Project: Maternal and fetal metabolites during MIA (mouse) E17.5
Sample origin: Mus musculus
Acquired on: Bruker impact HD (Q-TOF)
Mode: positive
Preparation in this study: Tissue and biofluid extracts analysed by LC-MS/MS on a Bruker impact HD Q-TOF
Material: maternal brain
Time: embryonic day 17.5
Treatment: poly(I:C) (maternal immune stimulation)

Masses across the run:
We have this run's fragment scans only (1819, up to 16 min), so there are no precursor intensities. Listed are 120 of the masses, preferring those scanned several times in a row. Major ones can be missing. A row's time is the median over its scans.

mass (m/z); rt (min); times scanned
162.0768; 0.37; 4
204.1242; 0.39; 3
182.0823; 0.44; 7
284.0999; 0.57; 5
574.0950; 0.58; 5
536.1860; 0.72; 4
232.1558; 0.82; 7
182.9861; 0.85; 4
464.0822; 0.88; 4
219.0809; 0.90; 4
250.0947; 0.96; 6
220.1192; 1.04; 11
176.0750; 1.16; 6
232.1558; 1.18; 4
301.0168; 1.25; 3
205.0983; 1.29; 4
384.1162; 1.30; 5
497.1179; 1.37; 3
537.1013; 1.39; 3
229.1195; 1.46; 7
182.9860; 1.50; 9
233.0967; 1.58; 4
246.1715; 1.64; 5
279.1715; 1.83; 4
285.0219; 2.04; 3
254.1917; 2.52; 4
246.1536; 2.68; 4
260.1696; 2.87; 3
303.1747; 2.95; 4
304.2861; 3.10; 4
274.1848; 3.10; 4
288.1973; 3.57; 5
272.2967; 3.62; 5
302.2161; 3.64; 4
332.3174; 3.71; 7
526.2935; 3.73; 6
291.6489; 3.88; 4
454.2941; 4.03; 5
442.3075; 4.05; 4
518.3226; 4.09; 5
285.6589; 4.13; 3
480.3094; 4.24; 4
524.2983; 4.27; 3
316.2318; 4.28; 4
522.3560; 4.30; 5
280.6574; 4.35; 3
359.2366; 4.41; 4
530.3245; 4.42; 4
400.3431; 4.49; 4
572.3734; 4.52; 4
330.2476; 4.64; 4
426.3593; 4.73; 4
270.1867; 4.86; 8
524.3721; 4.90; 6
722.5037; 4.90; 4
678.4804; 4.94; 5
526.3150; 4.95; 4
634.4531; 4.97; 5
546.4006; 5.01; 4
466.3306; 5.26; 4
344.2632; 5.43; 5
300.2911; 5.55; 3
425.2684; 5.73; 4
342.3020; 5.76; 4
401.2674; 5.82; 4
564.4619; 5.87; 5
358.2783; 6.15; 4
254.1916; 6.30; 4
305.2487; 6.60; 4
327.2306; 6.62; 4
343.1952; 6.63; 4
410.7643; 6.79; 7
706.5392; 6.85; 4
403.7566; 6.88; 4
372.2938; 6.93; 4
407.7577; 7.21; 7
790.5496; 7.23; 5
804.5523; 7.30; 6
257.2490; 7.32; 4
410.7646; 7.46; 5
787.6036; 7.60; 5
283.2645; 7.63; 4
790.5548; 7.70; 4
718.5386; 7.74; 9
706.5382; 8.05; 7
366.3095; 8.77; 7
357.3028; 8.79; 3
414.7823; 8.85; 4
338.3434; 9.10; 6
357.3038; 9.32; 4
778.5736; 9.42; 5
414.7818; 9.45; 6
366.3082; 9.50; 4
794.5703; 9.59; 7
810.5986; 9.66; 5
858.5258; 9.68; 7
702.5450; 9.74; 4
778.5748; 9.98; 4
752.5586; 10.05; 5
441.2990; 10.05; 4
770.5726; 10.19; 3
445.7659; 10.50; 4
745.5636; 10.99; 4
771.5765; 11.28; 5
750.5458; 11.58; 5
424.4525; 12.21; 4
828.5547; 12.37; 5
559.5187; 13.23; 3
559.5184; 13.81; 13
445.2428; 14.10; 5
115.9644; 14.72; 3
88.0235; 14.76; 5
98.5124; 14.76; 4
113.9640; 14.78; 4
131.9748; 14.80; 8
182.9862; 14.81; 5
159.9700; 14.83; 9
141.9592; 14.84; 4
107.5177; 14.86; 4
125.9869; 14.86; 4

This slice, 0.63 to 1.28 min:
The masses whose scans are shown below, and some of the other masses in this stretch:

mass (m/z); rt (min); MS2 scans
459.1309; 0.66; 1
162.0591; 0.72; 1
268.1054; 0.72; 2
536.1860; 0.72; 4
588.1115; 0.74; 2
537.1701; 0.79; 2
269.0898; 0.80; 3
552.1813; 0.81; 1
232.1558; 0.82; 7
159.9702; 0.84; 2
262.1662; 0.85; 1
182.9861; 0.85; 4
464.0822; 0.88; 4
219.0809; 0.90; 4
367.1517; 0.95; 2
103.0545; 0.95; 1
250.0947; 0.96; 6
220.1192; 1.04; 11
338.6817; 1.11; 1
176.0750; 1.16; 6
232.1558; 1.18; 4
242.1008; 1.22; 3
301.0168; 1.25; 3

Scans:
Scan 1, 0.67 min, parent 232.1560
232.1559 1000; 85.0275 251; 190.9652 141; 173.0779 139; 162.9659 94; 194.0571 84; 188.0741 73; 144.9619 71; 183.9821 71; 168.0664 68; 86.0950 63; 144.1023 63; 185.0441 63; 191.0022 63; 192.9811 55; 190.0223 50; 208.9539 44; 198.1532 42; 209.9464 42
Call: Composition C11H22NO4+; not identified further. A better scan would help confirm this.

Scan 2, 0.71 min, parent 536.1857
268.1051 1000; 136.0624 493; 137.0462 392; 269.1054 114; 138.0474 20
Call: Ranked ion formulas (unconfirmed): C17H35N3O14P+, score 0.09. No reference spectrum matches.

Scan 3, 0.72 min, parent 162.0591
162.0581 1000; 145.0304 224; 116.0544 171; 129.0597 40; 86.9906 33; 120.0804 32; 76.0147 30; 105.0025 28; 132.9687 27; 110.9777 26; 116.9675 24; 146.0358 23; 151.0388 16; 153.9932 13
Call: Composition C6H12NO2S+; not identified further. A better scan would help confirm this.

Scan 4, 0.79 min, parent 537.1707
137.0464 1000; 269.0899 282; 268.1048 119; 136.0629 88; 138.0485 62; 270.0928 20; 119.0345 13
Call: Composition C20H25N8O10+; not identified further. Class: Purine nucleosides.
Peak formulas, by exact mass:
  137.0464: C5H5N4O+
  268.1048: C10H14N5O4+

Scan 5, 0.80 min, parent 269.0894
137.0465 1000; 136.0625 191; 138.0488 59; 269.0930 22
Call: Best structure, with high confidence: Inosine, O=c1nc[nH]c2c1ncn2C1OC(CO)C(O)C1O (C10H12N4O5, [M+H]+). Class: Purine nucleosides.
Peak formulas, by exact mass:
  136.0625: C7H8N2O+•
  137.0465: C5H5N4O+ from *n1cnc2c(=O)nc[nH]c21
Chance of each structure for C10H12N4O5 [M+H]+:
  91% Inosine, O=c1nc[nH]c2c1ncn2C1OC(CO)C(O)C1O
  9% none of these

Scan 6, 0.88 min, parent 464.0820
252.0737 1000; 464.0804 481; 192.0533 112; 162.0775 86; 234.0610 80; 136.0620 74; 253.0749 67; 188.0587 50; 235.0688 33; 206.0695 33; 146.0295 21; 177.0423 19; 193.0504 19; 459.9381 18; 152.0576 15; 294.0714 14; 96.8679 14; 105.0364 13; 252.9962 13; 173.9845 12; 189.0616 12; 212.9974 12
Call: Putatively 2-[[9-[(2S,3S,4R,5R)-3,4-dihydroxy-5-(phosphonooxymethyl)oxolan-2-yl]purin-6-yl]amino]butanedioic acid (C14H18N5O11P, [M+H]+): O=C(O)CC(Nc1ncnc2c1ncn2C1OC(COP(=O)(O)O)C(O)C1O)C(=O)O. Belongs to Purine nucleotides.
Peak formulas, by exact mass:
  136.0620: C5H6N5+ protonated adenine
  162.0775: C7H8N5+
  192.0533: C5H11N3O3P+
  206.0695: C6H13N3O3P+
  464.0804: C14H19N5O11P+ (precursor)

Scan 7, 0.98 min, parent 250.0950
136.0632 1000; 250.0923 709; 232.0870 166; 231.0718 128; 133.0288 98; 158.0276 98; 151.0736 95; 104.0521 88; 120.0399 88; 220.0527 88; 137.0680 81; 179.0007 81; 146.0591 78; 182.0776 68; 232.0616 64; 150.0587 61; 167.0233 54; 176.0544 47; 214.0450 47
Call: Likely formula C10H11N5O3 ([M+H]+, ion C10H12N5O3+). A better scan would help confirm this.
Peak formulas, by exact mass:
  136.0632: C7H8N2O+•
  250.0923: C10H12N5O3+ (precursor)

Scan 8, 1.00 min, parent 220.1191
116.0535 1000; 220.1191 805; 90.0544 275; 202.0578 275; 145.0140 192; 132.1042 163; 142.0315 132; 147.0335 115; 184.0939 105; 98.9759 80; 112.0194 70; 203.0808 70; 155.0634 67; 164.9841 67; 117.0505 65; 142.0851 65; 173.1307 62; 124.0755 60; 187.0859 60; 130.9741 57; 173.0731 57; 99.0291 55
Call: Composition C9H18NO5+; not identified further. A better scan would help confirm this.

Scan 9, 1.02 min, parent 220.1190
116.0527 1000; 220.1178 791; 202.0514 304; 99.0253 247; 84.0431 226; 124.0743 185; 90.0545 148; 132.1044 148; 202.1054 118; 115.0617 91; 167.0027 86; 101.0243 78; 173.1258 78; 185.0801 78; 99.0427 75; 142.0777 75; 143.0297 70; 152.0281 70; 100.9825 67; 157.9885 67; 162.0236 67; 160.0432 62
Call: Tentative composition C9H18NO5+. A better scan would help confirm this.

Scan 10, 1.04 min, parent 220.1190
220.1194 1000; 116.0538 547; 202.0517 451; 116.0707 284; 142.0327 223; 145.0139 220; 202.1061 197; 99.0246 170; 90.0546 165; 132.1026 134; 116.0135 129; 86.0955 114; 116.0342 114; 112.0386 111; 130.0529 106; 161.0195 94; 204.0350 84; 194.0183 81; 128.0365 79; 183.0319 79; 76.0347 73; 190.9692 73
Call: Tentative composition C9H18NO5+. A better scan would help confirm this.

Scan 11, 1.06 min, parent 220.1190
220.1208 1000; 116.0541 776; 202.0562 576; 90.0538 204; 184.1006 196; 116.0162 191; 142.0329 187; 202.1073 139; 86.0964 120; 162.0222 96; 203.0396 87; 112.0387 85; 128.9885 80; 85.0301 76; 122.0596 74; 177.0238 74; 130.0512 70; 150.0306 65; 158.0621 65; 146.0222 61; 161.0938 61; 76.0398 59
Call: Losses from the precursor: H2O to 202.1073. By mass alone: 86.0964 C5H12N+, 76.0398 C2H6NO2+. Possible markers: 86.0964 (leucine or isoleucine immonium). No confident formula. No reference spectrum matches.

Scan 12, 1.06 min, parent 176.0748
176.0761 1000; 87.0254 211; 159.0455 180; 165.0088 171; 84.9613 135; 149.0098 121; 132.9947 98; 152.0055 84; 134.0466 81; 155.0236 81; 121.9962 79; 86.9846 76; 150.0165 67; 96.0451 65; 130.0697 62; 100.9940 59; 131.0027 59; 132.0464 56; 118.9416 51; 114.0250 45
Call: Losses from the precursor: CH2O2 to 130.0697. No confident formula. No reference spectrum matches.

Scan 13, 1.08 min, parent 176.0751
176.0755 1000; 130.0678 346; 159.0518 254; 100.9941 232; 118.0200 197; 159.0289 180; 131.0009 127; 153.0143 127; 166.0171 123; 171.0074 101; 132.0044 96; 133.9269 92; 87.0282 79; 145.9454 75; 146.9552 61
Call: Tentative composition C7H14NO2S+. A better scan would help confirm this.

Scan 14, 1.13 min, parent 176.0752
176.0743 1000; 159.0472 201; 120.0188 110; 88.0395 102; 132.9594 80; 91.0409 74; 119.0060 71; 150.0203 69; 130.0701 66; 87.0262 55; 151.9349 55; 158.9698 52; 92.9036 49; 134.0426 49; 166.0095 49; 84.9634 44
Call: Tentative composition C7H14NO2S+. A better scan would help confirm this.

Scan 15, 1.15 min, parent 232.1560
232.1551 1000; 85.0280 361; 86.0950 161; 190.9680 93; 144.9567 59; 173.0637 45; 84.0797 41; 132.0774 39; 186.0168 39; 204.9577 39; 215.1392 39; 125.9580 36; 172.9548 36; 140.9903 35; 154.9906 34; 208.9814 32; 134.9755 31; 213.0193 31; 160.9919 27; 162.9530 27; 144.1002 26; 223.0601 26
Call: Tentative composition C11H22NO4+.

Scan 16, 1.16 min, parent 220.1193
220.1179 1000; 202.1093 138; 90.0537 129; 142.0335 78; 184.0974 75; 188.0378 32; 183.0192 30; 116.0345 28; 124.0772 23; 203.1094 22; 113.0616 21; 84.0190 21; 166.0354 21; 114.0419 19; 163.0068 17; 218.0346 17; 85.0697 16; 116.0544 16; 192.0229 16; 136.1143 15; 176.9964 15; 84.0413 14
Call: Composition C9H18NO5+; not identified further. A better scan would help confirm this.

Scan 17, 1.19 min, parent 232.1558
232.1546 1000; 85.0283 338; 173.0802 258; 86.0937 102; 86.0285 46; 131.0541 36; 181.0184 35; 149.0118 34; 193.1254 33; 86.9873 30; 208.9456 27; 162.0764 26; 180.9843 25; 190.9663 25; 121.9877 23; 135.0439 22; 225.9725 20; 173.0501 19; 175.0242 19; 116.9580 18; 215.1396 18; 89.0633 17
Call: Composition C11H22NO4+; not identified further.
Peak formulas, by exact mass:
  85.0283: C4H5O2+
  162.0764: C6H12NO4+ loss of C5H10
  173.0802: C8H13O4+ loss of C3H9N
  232.1546: C11H22NO4+ (precursor)

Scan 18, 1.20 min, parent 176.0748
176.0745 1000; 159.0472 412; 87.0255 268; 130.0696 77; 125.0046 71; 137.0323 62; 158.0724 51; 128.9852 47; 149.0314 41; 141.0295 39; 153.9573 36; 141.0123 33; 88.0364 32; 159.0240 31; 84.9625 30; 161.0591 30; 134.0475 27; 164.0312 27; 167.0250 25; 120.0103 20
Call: Likely formula C7H13NO2S ([M+H]+, ion C7H14NO2S+).
Peak formulas, by exact mass:
  87.0255: C4H7S+ loss of C3H7NO2
  120.0103: C3H6NO2S+ loss of C4H8
  130.0696: C6H12NS+ loss of CH2O2
  159.0472: C7H11O2S+ loss of NH3
  176.0745: C7H14NO2S+ (precursor)

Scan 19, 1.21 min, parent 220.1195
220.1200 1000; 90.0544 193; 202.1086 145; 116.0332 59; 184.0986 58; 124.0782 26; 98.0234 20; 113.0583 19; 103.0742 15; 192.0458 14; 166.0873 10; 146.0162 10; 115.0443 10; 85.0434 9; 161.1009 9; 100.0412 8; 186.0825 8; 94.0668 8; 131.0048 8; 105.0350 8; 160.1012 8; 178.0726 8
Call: Losses from the precursor: H2O to 202.1086, 2 H2O to 184.0986. Ranked ion formulas (unconfirmed): C9H18NO5+, score 0.77. The first would be C9H17NO5 as [M+H]+. Under C9H18NO5+: assigned product ions: 202.1086 C9H16NO4+, 166.0873 C9H12NO2+, 116.0332 C4H6NO3+, 103.0742 C5H11O2+, 98.0234 C4H4NO2+, 90.0544 C3H8NO2+. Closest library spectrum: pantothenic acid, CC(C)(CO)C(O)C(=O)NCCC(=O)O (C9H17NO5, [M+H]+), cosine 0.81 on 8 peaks; too weak to name it.

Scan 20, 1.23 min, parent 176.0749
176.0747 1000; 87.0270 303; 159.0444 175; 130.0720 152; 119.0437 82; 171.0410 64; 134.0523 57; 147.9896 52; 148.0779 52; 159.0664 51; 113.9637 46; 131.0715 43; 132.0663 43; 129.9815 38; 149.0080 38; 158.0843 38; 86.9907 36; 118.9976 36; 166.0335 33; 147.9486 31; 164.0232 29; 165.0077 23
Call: Likely formula C7H13NO2S ([M+H]+, ion C7H14NO2S+).

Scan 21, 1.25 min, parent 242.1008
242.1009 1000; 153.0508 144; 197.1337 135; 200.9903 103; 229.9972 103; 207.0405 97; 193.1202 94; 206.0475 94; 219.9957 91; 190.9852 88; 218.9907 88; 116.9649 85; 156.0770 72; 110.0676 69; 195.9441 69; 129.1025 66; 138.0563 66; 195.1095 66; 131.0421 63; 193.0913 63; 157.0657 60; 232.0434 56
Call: Tentative composition C9H17NNaO5+. This ion alone may not settle the call.

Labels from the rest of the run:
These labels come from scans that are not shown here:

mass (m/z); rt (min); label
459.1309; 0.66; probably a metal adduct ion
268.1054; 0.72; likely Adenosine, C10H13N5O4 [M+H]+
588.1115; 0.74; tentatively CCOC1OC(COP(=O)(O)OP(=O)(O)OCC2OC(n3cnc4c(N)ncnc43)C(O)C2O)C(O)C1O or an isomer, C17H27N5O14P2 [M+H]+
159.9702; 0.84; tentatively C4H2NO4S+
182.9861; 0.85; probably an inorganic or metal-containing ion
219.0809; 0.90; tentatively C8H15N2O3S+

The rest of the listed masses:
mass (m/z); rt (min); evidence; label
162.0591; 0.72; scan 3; probably C6H12NO2S+
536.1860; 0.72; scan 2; unknown
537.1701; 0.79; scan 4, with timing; probably [2M+H]+ of the molecule that gives 269.0898 (Inosine)
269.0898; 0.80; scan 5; Inosine, C10H12N4O5 [M+H]+
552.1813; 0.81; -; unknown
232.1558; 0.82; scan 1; probably C11H22NO4+
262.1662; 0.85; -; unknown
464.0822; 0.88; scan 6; putatively 2-[[9-[(2S,3S,4R,5R)-3,4-dihydroxy-5-(phosphonooxymethyl)oxolan-2-yl]purin-6-yl]amino]butanedioic acid, C14H18N5O11P [M+H]+
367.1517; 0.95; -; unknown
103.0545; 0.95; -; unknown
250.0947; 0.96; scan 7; probably C10H11N5O3 [M+H]+
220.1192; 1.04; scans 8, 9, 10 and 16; probably C9H18NO5+
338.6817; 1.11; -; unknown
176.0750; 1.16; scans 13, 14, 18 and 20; probably C7H13NO2S [M+H]+
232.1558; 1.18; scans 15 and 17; tentatively C11H22NO4+
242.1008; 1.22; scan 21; tentatively C9H17NNaO5+
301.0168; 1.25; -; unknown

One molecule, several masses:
- At 0.80 min, 2 masses probably come from one molecule, Inosine (C10H12N4O5): 269.0898 [M+H]+ and 537.1701 [2M+H]+.